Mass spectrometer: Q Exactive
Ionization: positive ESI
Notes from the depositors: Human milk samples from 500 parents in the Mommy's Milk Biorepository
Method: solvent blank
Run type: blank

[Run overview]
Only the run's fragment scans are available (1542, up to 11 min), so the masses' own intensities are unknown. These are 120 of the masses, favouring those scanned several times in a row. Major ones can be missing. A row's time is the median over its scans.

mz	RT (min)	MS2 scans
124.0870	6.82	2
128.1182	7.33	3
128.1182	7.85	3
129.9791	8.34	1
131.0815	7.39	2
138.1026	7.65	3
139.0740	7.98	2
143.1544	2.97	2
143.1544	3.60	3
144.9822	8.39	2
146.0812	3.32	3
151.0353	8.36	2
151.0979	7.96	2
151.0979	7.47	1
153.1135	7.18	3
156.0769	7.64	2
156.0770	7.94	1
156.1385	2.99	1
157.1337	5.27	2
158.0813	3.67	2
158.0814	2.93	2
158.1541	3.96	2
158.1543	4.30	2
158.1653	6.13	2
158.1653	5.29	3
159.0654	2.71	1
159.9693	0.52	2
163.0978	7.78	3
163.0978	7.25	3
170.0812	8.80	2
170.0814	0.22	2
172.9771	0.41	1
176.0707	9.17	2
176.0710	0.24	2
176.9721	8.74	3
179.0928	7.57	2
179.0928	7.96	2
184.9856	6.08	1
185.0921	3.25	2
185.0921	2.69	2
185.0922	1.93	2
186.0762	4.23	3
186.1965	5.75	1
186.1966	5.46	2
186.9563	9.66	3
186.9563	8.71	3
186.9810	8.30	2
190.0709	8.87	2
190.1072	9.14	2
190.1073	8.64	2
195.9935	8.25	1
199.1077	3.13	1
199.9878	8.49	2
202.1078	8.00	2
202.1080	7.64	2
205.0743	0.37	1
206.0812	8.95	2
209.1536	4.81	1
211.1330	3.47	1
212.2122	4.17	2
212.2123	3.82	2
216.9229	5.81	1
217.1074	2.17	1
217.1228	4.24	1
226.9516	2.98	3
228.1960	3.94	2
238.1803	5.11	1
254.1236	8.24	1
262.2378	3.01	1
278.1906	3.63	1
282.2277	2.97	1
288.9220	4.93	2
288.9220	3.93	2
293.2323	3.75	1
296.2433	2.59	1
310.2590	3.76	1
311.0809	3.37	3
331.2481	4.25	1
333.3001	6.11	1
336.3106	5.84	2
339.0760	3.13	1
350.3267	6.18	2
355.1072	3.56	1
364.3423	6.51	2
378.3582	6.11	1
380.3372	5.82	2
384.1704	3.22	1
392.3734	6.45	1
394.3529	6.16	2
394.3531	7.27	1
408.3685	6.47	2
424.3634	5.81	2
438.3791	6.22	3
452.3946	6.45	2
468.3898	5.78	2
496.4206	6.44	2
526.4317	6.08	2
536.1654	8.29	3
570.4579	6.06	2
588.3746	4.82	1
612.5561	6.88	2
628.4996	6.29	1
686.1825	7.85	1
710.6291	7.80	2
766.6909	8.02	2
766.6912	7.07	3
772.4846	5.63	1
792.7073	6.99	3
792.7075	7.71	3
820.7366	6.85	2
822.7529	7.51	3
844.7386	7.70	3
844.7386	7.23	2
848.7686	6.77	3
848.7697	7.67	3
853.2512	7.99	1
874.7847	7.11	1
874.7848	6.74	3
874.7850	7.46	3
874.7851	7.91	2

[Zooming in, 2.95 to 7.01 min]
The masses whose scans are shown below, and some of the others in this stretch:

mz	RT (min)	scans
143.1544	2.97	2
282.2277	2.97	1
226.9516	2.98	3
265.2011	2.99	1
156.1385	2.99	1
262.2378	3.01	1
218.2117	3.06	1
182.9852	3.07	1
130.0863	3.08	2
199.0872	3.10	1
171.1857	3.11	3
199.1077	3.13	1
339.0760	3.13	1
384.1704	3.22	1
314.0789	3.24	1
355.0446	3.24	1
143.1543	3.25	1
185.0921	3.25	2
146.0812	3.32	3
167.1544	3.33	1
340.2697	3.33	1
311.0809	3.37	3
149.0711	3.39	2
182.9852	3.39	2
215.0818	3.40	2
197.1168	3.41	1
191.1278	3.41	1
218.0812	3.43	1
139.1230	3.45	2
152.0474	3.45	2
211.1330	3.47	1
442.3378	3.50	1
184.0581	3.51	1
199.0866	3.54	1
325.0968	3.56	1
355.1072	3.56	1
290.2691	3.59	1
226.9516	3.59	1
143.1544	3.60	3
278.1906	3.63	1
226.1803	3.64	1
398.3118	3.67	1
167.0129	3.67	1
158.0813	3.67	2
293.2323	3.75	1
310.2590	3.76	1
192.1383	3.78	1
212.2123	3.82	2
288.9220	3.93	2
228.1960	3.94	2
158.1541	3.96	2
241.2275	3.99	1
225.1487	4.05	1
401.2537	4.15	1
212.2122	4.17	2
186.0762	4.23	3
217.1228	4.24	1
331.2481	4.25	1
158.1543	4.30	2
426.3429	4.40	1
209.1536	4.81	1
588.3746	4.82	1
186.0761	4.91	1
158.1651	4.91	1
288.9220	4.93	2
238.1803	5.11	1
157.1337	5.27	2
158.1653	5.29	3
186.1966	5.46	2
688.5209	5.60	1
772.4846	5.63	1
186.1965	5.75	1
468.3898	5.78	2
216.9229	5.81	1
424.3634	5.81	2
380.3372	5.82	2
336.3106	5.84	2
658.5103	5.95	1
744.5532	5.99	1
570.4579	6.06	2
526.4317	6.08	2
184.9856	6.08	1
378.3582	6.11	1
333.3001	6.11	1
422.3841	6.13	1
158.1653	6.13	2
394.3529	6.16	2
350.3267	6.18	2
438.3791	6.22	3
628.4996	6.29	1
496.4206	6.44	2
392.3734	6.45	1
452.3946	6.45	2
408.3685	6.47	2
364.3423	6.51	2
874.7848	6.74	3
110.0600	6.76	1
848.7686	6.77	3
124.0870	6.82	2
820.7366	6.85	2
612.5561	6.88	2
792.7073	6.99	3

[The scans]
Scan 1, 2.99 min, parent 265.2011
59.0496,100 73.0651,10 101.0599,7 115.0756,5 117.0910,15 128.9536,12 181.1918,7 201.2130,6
C13H29O5+; most likely C13H28O5 as [M+H]+. No structure assigned. Likely class: Organooxygen compounds.
Candidates for C13H28O5 [M+H]+, with the chance of each: COCC(C)OCC(C)OCC(C)OCC(C)O: 0.09; 2-[2-[2-(2-methoxypropoxy)propoxy]propoxy]propan-1-ol, COC(C)COC(C)COC(C)COC(C)CO: 0.08; not listed: 0.83
Peaks: 59.0496 C3H7O+; 73.0651 C4H9O+ loss of C9H20O4; 101.0599 C5H9O2+; 115.0756 C6H11O2+; 117.0910 C6H13O2+ loss of C7H16O3

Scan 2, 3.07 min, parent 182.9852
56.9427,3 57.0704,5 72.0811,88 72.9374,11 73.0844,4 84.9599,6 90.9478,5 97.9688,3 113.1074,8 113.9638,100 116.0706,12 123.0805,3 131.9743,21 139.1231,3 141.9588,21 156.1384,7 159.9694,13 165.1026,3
Reads as iron adduct ion (FeC5H7N2O2+).

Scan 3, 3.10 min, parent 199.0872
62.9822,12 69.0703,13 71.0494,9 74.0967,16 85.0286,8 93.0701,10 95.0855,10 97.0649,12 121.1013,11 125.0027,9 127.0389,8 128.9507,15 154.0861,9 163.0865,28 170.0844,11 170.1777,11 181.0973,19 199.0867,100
C12H11N2O+; most likely C12H10N2O as [M+H]+. No structure assigned.

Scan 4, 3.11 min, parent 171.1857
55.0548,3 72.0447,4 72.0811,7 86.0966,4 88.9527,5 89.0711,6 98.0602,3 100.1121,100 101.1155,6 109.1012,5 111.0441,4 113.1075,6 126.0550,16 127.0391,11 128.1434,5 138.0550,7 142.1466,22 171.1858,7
C10H23N2+; most likely C10H22N2 as [M+H]+. No structure assigned.
Peaks: 72.0811 C4H10N+ loss of C6H13N; 100.1121 C6H14N+ loss of C4H9N; 113.1075 C6H13N2+ loss of C4H10; 128.1434 C8H18N+ loss of C2H5N; 171.1858 C10H23N2+ precursor

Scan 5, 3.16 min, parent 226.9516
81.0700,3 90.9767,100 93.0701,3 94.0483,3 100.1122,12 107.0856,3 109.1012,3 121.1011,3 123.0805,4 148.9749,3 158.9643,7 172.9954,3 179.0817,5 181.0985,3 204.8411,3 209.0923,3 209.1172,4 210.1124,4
Likely salt cluster ion.

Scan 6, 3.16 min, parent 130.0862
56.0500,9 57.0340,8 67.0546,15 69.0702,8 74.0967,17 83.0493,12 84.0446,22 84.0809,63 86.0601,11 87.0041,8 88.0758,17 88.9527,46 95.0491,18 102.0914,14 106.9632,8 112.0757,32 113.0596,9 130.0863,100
C6H12NO2+; most likely C6H11NO2 as [M+H]+. No structure assigned.
Peaks: 56.0500 C3H6N+ loss of C3H6O2; 57.0340 C3H5O+ loss of C3H7NO; 67.0546 C5H7+ loss of CH5NO2; 69.0702 C5H9+ loss of CH3NO2; 74.0967 C4H12N+ loss of C2O2; 83.0493 C5H7O+ loss of CH5NO; 84.0446 C4H6NO+ loss of C2H6O; 84.0809 C5H10N+ loss of CH2O2; 86.0601 C4H8NO+ loss of C2H4O; 88.0758 C4H10NO+ loss of C2H2O; 95.0491 C6H7O+ loss of H2O + NH3; 102.0914 C5H12NO+ loss of CO; 112.0757 C6H10NO+ loss of H2O; 113.0596 C6H9O2+ loss of NH3; 130.0863 C6H12NO2+ precursor

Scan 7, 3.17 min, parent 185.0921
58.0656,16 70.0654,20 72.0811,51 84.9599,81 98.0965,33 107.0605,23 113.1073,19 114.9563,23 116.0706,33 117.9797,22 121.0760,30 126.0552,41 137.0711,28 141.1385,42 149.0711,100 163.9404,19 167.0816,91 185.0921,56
C8H13N2O3+; most likely C8H12N2O3 as [M+H]+. No structure assigned.
Candidates for C8H12N2O3 [M+H]+, with the chance of each: 4-pyrazin-2-ylbutane-1,2,3-triol, OCC(O)C(O)Cc1cnccn1: 0.17; 3-[3-(hydroxymethyl)pyrazin-2-yl]propane-1,2-diol, OCc1nccnc1CC(O)CO: 0.03; [5,6-bis(hydroxymethyl)-3-methylpyrazin-2-yl]methanol, Cc1nc(CO)c(CO)nc1CO: 0.03; not listed: 0.77
Peaks: 58.0656 C3H8N+ loss of C5H5NO3; 70.0654 C4H8N+ loss of C4H5NO3; 72.0811 C4H10N+ loss of C4H3NO3; 98.0965 C6H12N+ loss of C2HNO3; 107.0605 C6H7N2+ loss of C2H6O3; 113.1073 C6H13N2+ loss of C2O3; 116.0706 C5H10NO2+ loss of C3H3NO; 121.0760 C7H9N2+ loss of CH2O2 + H2O; 126.0552 C6H8NO2+ loss of C2H5NO; 137.0711 C7H9N2O+ loss of CH4O2; 149.0711 C8H9N2O+ loss of 2 H2O; 167.0816 C8H11N2O2+ loss of H2O; 185.0921 C8H13N2O3+ precursor

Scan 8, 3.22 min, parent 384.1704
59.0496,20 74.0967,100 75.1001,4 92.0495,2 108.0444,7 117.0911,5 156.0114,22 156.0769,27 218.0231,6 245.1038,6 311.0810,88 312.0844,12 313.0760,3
Low-mass fragments fit 156.0769 C6H10N3O2+, 117.0911 C6H13O2+, 108.0444 C6H6NO+, 74.0967 C4H12N+, 59.0496 C3H7O+. Candidate ion formulas, none certain: C16H26N5O4S+ 0.16. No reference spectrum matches.

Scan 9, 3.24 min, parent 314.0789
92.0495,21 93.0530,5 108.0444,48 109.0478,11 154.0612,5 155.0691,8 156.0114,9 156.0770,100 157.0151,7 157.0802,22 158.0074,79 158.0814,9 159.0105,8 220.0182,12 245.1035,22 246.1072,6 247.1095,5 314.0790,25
Low-mass fragments fit 156.0770 C6H10N3O2+, 154.0612 C6H8N3O2+, 108.0444 C6H6NO+, 92.0495 C6H6N+. Formula: undetermined. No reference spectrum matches.

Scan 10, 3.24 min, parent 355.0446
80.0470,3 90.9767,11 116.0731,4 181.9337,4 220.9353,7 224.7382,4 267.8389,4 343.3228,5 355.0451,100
Ion formula probably C13H16N4O2PS2+.

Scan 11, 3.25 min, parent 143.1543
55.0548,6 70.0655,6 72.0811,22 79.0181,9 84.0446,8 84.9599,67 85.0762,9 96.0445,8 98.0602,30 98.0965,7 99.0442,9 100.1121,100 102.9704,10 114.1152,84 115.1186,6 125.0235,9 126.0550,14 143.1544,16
C8H19N2+; most likely C8H18N2 as [M+H]+. No structure assigned.
Peaks: 55.0548 C4H7+ loss of C4H12N2; 70.0655 C4H8N+ loss of C4H11N; 72.0811 C4H10N+ loss of C4H9N; 85.0762 C4H9N2+ loss of C4H10; 98.0965 C6H12N+ loss of C2H7N; 100.1121 C6H14N+ loss of C2H5N; 143.1544 C8H19N2+ precursor

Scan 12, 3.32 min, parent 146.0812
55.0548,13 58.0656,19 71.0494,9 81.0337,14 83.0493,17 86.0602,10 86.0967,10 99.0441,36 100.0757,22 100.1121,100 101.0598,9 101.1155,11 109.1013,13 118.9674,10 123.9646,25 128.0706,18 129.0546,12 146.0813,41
The ion is C6H12NO3+.
Candidates for C6H11NO3 [M+H]+, with the chance of each: 5-oxo-norleucine, CC(=O)CCC(N)C(=O)O: 0.09; 6-amino-2-oxohexanoic acid, NCCCCC(=O)C(=O)O: 0.03; not listed: 0.88
Peaks: 55.0548 C4H7+ loss of C2H5NO3; 58.0656 C3H8N+ loss of C3H4O3; 71.0494 C4H7O+ loss of C2H5NO2; 81.0337 C5H5O+; 83.0493 C5H7O+ loss of CH5NO2; 86.0602 C4H8NO+ loss of C2H4O2; 99.0441 C5H7O2+ loss of CH5NO; 100.0757 C5H10NO+ loss of CH2O2; 101.0598 C5H9O2+ loss of CH3NO; 128.0706 C6H10NO2+ loss of H2O; 129.0546 C6H9O3+ loss of NH3; 146.0813 C6H12NO3+ precursor

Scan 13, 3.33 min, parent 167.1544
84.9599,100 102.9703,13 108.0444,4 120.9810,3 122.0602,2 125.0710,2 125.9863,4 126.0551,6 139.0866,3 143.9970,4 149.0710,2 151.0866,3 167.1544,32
Ion formula probably C10H19N2+. This spectrum alone may not be enough to confirm it. Some main peaks are unassigned, so the spectrum may be mixed.

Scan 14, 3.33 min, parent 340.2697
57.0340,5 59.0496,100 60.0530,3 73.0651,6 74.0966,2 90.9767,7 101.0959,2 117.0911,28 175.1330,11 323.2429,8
C16H38NO6+; most likely C16H34O6 as [M+NH4]+. No structure assigned. Likely class: Organooxygen compounds.
Candidates for C16H34O6 [M+NH4]+, with the chance of each: COCC(C)OCC(C)OCC(C)OCC(C)OCC(C)O: 0.10; COC(C)COC(C)COC(C)COC(C)COC(C)CO: 0.10; not listed: 0.80
Peaks: 57.0340 C3H5O+; 59.0496 C3H7O+; 73.0651 C4H9O+; 117.0911 C6H13O2+; 175.1330 C9H19O3+; 323.2429 C16H35O6+ loss of NH3

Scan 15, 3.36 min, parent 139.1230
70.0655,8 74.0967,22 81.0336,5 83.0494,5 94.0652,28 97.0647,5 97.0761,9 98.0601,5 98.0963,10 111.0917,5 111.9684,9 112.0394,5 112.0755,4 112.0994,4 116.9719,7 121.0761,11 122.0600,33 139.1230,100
Ion formula probably C8H15N2+.

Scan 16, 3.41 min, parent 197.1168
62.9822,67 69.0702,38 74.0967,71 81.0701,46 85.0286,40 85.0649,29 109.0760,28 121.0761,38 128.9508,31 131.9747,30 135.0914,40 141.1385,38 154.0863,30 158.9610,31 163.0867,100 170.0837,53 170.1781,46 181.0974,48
Ion formula probably C11H17O3+. A better scan would help confirm this. Some main peaks are unassigned, so the spectrum may be mixed.

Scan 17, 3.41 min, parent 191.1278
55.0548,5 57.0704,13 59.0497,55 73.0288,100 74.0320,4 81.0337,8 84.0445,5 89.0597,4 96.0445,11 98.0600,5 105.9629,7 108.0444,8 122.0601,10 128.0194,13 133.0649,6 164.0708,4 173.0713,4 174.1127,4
C9H19O4+; most likely C9H18O4 as [M+H]+. No structure assigned.
Candidates for C9H18O4 [M+H]+, with the chance of each: 2-(2-butoxyethoxy)ethyl formate, CCCCOCCOCCOC=O: 0.13; not listed: 0.87
Peaks: 55.0548 C4H7+ loss of C5H12O4; 57.0704 C4H9+ loss of C5H10O4; 59.0497 C3H7O+ loss of C6H12O3; 73.0288 C3H5O2+ loss of C6H14O2; 81.0337 C5H5O+; 89.0597 C4H9O2+ loss of C5H10O2

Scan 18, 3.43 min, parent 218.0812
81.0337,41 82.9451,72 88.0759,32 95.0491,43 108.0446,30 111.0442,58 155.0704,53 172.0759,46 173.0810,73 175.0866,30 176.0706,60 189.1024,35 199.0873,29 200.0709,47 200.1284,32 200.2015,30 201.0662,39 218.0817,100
Ion formula probably C12H12NO3+. A better scan would help confirm this.

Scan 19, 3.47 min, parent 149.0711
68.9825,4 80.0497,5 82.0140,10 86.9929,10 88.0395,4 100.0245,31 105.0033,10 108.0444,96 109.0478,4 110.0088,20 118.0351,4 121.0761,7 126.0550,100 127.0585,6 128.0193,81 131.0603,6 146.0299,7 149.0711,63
The ion is C8H9N2O+. Some main peaks are unassigned, so the spectrum may be mixed.

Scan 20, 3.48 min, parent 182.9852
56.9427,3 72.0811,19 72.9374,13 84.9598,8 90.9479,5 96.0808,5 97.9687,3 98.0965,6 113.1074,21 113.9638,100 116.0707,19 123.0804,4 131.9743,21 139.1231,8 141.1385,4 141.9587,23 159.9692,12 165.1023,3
Likely inorganic or metal-containing ion.

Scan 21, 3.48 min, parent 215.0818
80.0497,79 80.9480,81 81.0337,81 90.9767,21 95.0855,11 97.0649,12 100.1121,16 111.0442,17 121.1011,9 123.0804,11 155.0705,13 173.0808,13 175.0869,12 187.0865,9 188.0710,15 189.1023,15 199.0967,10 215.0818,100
The ion is C12H11N2O2+. A better scan would help confirm this.

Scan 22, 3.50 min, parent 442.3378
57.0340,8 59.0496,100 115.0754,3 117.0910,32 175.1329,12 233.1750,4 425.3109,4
Likely PPG (7), CC(O)COC(C)COC(C)COC(C)COC(C)COC(C)COC(C)CO (C21H44O8, [M+NH4]+). Likely class: Organooxygen compounds.
Candidates for C21H44O8 [M+NH4]+, with the chance of each: PPG (7), CC(O)COC(C)COC(C)COC(C)COC(C)COC(C)COC(C)CO: 0.85; CC(O)COCC(C)OCC(C)OCC(C)OCC(C)OCC(C)OCC(C)O: 0.03; not listed: 0.12
Peaks: 57.0340 C3H5O+; 59.0496 C3H7O+; 117.0910 C6H13O2+; 175.1329 C9H19O3+; 425.3109 C21H45O8+ loss of NH3

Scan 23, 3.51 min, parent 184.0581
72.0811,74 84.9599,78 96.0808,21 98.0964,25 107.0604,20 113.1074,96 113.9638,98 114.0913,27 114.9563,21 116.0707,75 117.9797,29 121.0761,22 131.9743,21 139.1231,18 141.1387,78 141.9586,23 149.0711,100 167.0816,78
Ion formula probably C6H11NNaO4+. Some main peaks are unassigned, so the spectrum may be mixed.

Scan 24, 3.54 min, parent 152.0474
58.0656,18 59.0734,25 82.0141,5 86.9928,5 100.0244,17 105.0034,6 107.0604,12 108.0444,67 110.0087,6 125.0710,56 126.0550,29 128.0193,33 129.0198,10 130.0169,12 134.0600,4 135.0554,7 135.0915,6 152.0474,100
Ion formula probably C6H11KNO+. This ion alone may not settle the call. Some main peaks are unassigned, so the spectrum may be mixed.

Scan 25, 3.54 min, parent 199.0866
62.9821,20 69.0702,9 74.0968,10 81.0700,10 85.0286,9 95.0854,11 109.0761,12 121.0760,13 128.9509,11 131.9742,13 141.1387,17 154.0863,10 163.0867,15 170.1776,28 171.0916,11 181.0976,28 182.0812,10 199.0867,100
Ion formula probably C12H11N2O+.

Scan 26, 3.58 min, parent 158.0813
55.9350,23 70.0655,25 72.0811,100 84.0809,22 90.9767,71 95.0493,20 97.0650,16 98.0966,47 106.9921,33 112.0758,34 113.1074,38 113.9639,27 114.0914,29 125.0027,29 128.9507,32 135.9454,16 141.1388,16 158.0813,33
C7H12NO3+; most likely C7H11NO3 as [M+H]+. No structure assigned.

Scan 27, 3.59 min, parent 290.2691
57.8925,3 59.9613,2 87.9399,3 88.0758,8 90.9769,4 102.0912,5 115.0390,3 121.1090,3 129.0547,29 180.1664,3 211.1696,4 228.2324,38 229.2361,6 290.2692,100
Tentatively 2-[decyl-[2-(2-hydroxyethoxy)ethyl]amino]ethanol, CCCCCCCCCCN(CCO)CCOCCO or a related isomer (C16H35NO3, [M+H]+).
Peaks: 88.0758 C4H10NO+; 102.0912 C5H12NO+ loss of C11H24O2; 228.2324 C14H30NO+ loss of C2H6O2; 290.2692 C16H36NO3+ precursor

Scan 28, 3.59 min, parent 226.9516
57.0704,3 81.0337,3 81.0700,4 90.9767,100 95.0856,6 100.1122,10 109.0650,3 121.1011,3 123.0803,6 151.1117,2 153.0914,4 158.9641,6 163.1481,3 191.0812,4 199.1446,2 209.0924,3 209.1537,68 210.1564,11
Likely salt cluster ion.

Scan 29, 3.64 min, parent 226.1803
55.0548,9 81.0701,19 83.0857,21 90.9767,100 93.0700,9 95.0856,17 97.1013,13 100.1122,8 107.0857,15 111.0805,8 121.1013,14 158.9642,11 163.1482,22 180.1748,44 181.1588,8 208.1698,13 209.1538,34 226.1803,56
Ion formula probably C13H24NO2+.
Peaks: 55.0548 C4H7+ loss of C9H17NO2; 81.0701 C6H9+ loss of C7H15NO2; 83.0857 C6H11+ loss of C7H13NO2; 93.0700 C7H9+ loss of C6H15NO2; 95.0856 C7H11+ loss of C6H13NO2; 97.1013 C7H13+ loss of C6H11NO2; 100.1122 C6H14N+ loss of C7H10O2; 107.0857 C8H11+ loss of C5H13NO2; 111.0805 C7H11O+ loss of C6H13NO; 121.1013 C9H13+ loss of C4H11NO2; 163.1482 C12H19+ loss of CH5NO2; 180.1748 C12H22N+ loss of CH2O2; 181.1588 C12H21O+ loss of CH3NO; 208.1698 C13H22NO+ loss of H2O; 209.1538 C13H21O2+ loss of NH3; 226.1803 C13H24NO2+ precursor

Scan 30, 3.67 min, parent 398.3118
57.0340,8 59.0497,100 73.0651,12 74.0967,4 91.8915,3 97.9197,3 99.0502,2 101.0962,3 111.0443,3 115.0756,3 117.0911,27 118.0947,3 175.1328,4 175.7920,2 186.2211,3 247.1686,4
Tentatively COC(C)COC(C)COC(C)COC(C)COC(C)COC(C)CO or a related isomer (C19H40O7, [M+NH4]+). Likely class: Organooxygen compounds.
Candidates for C19H40O7 [M+NH4]+, with the chance of each: COC(C)COC(C)COC(C)COC(C)COC(C)COC(C)CO: 0.06; COCC(C)OCC(C)OCC(C)OCC(C)OCC(C)OCC(C)O: 0.04; not listed: 0.90
Peaks: 57.0340 C3H5O+; 59.0497 C3H7O+; 73.0651 C4H9O+; 117.0911 C6H13O2+; 175.1328 C9H19O3+

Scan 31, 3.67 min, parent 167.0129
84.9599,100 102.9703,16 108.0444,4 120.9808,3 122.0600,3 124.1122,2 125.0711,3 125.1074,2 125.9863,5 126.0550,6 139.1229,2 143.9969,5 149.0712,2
Reads as calcium adduct ion (CaC5H7N2O2+).

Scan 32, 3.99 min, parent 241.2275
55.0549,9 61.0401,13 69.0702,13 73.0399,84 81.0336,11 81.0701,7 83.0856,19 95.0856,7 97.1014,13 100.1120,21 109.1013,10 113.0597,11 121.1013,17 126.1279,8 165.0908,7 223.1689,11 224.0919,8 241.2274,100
The ion is C14H29N2O+.
Peaks: 55.0549 C4H7+ loss of C10H22N2O; 69.0702 C5H9+ loss of C9H20N2O; 73.0399 C2H5N2O+ loss of C12H24; 81.0336 C5H5O+; 81.0701 C6H9+ loss of C8H20N2O; 83.0856 C6H11+ loss of C8H18N2O; 95.0856 C7H11+ loss of C7H18N2O; 97.1014 C7H13+ loss of C7H16N2O; 100.1120 C6H14N+ loss of C8H15NO; 109.1013 C8H13+ loss of C6H16N2O; 121.1013 C9H13+; 126.1279 C8H16N+ loss of C6H13NO; 241.2274 C14H29N2O+ precursor

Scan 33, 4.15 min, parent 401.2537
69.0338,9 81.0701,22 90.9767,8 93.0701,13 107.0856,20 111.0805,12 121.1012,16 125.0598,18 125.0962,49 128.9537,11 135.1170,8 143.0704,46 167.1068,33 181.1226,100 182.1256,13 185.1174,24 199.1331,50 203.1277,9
C21H37O7+; most likely C21H36O7 as [M+H]+. No structure assigned. Likely class: Carboxylic acids and derivatives.
Candidates for C21H36O7 [M+H]+, with the chance of each: Bonactin, CCC(O)CC1CCC(C(C)C(=O)OC(C)CC2CCC(C(C)C(=O)O)O2)O1: 0.46; Feigrisolide C, CCC(O)CC1CCC(O)C(C)C(=O)OC(C)CC2CCC(O2)C(C)C(=O)O1: 0.16; homononactyl nonactate, CCC(CC1CCC(C(C)C(=O)O)O1)OC(=O)C(C)C1CCC(CC(C)O)O1: 0.11; not listed: 0.27
Peaks: 69.0338 C4H5O+; 81.0701 C6H9+; 93.0701 C7H9+; 107.0856 C8H11+; 111.0805 C7H11O+; 121.1012 C9H13+; 125.0598 C7H9O2+; 125.0962 C8H13O+; 135.1170 C10H15+; 143.0704 C7H11O3+; 167.1068 C10H15O2+; 181.1226 C11H17O2+; 185.1174 C10H17O3+; 199.1331 C11H19O3+; 203.1277 C10H19O4+ loss of C11H18O3

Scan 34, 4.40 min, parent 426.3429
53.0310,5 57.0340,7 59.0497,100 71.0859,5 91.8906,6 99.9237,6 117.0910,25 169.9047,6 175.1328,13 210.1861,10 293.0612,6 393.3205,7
C21H48NO7+; most likely C21H44O7 as [M+NH4]+. No structure assigned. Likely class: Organooxygen compounds.
Candidates for C21H44O7 [M+NH4]+, with the chance of each: CC(O)COC(C)COC(C)COC(C)COC(C)COC(C)COC(C)C (in silico): 0.13; CC(C)OC(C)COC(C)COC(C)COC(C)COC(C)COC(C)CO: 0.09; CCCOC(C)COC(C)COC(C)COC(C)COC(C)COC(C)CO (in silico): 0.03; not listed: 0.75
Peaks: 57.0340 C3H5O+; 59.0497 C3H7O+; 71.0859 C5H11+; 117.0910 C6H13O2+; 175.1328 C9H19O3+; 210.1861 C13H24NO+

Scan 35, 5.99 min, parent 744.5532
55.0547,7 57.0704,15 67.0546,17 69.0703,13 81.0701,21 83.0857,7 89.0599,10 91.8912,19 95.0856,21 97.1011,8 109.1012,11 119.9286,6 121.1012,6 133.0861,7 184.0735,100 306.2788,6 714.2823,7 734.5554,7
The ion is C41H79NO8P+. Likely class: Glycerophospholipids.
Peaks: 55.0547 C4H7+; 57.0704 C4H9+; 67.0546 C5H7+; 69.0703 C5H9+; 81.0701 C6H9+; 83.0857 C6H11+; 95.0856 C7H11+; 97.1011 C7H13+; 109.1012 C8H13+; 121.1012 C9H13+; 184.0735 C5H15NO4P+; 306.2788 C20H36NO+

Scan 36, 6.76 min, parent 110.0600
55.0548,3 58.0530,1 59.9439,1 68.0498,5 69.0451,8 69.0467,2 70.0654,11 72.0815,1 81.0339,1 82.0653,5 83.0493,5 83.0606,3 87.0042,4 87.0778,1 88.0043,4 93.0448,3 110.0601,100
The ion is C6H8NO+.
Peaks: 55.0548 C4H7+ loss of C2HNO; 68.0498 C4H6N+ loss of C2H2O; 81.0339 C5H5O+ loss of CH3N; 82.0653 C5H8N+ loss of CO; 83.0493 C5H7O+ loss of HCN; 110.0601 C6H8NO+ precursor

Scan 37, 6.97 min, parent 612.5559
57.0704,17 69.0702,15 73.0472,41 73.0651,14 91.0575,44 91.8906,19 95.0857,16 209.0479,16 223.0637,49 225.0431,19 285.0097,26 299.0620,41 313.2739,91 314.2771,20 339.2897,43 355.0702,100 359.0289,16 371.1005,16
Precursor ion composition C37H74NO5+; no structure assigned.
Peaks: 57.0704 C4H9+; 69.0702 C5H9+; 73.0651 C4H9O+; 95.0857 C7H11+; 313.2739 C19H37O3+; 339.2897 C21H39O3+

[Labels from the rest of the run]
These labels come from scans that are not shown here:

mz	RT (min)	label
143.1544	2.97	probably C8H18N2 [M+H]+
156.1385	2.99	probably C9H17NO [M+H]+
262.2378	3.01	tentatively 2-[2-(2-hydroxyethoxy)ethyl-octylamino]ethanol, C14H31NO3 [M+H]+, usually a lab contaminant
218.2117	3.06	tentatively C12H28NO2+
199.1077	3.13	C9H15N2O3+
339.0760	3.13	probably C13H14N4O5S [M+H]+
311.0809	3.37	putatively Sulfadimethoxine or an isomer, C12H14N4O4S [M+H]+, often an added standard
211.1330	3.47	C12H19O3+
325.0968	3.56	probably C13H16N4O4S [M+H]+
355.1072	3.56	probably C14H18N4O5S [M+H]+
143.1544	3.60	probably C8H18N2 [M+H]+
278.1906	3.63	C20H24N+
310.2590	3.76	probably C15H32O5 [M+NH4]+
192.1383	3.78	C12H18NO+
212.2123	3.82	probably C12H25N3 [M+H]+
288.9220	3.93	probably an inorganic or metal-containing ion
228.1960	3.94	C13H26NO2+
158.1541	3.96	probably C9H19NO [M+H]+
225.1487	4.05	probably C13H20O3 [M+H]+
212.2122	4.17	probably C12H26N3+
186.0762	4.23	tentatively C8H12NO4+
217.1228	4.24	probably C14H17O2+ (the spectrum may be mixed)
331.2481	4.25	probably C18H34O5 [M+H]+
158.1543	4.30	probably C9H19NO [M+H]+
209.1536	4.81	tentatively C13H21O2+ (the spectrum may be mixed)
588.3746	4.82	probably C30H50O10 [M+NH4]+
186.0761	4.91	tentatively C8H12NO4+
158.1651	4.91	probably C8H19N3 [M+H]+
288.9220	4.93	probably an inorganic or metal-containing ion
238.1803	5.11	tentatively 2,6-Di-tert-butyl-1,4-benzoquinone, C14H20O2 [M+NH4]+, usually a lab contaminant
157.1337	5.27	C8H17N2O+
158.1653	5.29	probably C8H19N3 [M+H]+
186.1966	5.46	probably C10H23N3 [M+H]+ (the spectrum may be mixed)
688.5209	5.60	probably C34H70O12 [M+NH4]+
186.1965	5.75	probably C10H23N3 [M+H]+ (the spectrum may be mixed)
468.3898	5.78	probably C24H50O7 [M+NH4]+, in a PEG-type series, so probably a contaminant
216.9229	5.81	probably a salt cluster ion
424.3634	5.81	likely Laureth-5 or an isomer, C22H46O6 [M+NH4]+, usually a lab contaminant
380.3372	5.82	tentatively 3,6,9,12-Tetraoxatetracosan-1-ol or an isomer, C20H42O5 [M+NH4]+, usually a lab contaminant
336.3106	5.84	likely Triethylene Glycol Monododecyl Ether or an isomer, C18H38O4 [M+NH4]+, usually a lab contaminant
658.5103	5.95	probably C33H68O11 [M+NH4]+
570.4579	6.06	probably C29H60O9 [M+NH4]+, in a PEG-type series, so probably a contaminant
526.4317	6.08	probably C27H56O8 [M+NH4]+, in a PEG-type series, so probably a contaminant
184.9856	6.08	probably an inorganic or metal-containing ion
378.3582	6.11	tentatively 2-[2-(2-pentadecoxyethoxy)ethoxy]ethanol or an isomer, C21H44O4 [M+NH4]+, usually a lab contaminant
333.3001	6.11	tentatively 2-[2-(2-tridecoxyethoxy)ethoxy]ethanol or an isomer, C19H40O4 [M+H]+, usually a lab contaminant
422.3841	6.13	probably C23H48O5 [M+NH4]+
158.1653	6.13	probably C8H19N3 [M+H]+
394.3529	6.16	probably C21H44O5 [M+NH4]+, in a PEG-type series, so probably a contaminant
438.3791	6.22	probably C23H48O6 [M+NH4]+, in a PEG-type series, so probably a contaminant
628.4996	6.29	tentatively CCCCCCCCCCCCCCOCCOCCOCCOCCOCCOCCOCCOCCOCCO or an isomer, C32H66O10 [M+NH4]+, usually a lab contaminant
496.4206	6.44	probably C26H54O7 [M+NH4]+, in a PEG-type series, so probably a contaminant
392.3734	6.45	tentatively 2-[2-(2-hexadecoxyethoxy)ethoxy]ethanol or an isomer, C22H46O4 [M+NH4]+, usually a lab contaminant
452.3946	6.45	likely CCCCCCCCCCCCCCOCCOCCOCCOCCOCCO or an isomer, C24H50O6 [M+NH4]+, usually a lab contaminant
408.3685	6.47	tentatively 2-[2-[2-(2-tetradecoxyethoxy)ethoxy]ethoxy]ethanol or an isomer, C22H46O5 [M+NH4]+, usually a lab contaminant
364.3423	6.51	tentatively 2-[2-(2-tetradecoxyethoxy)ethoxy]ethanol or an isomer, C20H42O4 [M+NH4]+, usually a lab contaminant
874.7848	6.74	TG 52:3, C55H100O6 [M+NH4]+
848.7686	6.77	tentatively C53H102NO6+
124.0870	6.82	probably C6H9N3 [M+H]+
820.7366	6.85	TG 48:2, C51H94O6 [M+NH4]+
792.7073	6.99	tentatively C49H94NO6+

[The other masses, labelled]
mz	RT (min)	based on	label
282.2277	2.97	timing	probably [M+NH4]+ of the molecule that gives 265.2011 (C13H28O5)
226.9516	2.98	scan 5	probably a salt cluster ion
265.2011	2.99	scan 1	probably C13H28O5 [M+H]+
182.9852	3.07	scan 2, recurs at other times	probably an iron adduct ion (perhaps background, or a peak's tail)
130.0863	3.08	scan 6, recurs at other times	probably C6H11NO2 [M+H]+ (perhaps background, or a peak's tail)
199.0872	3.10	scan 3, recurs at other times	probably C12H10N2O [M+H]+ (perhaps background, or a peak's tail)
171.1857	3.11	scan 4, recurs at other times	probably C10H22N2 [M+H]+ (perhaps background, or a peak's tail)
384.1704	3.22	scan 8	unassigned
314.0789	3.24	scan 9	unassigned
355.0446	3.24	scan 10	tentatively C13H16N4O2PS2+
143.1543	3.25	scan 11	probably C8H18N2 [M+H]+
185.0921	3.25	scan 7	probably C8H12N2O3 [M+H]+
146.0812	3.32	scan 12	C6H12NO3+
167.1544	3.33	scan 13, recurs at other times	tentatively C10H19N2+ (the spectrum may be mixed) (perhaps background, or a peak's tail)
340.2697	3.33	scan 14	probably C16H34O6 [M+NH4]+
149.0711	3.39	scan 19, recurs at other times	probably C8H9N2O+ (the spectrum may be mixed) (perhaps background, or a peak's tail)
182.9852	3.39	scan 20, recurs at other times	probably an inorganic or metal-containing ion (perhaps background, or a peak's tail)
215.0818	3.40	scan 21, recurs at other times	probably C12H11N2O2+ (perhaps background, or a peak's tail)
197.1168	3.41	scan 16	tentatively C11H17O3+ (the spectrum may be mixed)
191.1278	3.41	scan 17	probably C9H18O4 [M+H]+
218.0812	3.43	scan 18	tentatively C12H12NO3+
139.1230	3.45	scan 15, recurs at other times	tentatively C8H15N2+ (perhaps background, or a peak's tail)
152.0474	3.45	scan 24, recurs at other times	tentatively C6H11KNO+ (the spectrum may be mixed) (perhaps background, or a peak's tail)
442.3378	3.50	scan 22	likely PPG (7), C21H44O8 [M+NH4]+, usually a lab contaminant
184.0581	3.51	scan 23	tentatively C6H11NNaO4+ (the spectrum may be mixed)
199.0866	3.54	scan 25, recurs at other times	tentatively C12H11N2O+ (perhaps background, or a peak's tail)
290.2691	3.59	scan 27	tentatively 2-[decyl-[2-(2-hydroxyethoxy)ethyl]amino]ethanol or an isomer, C16H35NO3 [M+H]+, usually a lab contaminant
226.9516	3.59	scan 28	probably a salt cluster ion
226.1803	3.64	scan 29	tentatively C13H24NO2+
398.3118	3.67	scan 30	tentatively COC(C)COC(C)COC(C)COC(C)COC(C)COC(C)CO or an isomer, C19H40O7 [M+NH4]+, usually a lab contaminant
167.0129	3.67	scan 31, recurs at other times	probably a calcium adduct ion (perhaps background, or a peak's tail)
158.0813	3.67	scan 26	probably C7H11NO3 [M+H]+
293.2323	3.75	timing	probably [M+H]+ of the molecule that gives 310.2590 (C15H32O5)
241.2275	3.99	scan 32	C14H29N2O+
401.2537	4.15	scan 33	probably C21H36O7 [M+H]+
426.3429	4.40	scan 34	probably C21H44O7 [M+NH4]+
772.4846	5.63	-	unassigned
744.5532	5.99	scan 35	C41H79NO8P+
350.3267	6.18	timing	probably [M+NH4]+ of the molecule that gives 333.3001 (tentatively 2-[2-(2-tridecoxyethoxy)ethoxy]ethanol or an isomer), usually a lab contaminant
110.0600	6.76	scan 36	C6H8NO+
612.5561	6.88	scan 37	C37H74NO5+

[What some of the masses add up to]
- At 2.99 min, 2 masses probably come from one molecule, C13H28O5: 265.2011 [M+H]+ and 282.2277 [M+NH4]+.
- At 3.76 min, 2 masses probably come from one molecule, C15H32O5: 310.2590 [M+NH4]+ and 293.2323 [M+H]+.
- At 6.11 min, 2 masses probably come from one molecule, tentatively 2-[2-(2-tridecoxyethoxy)ethoxy]ethanol or an isomer (C19H40O4), usually a lab contaminant: 333.3001 [M+H]+ and 350.3267 [M+NH4]+.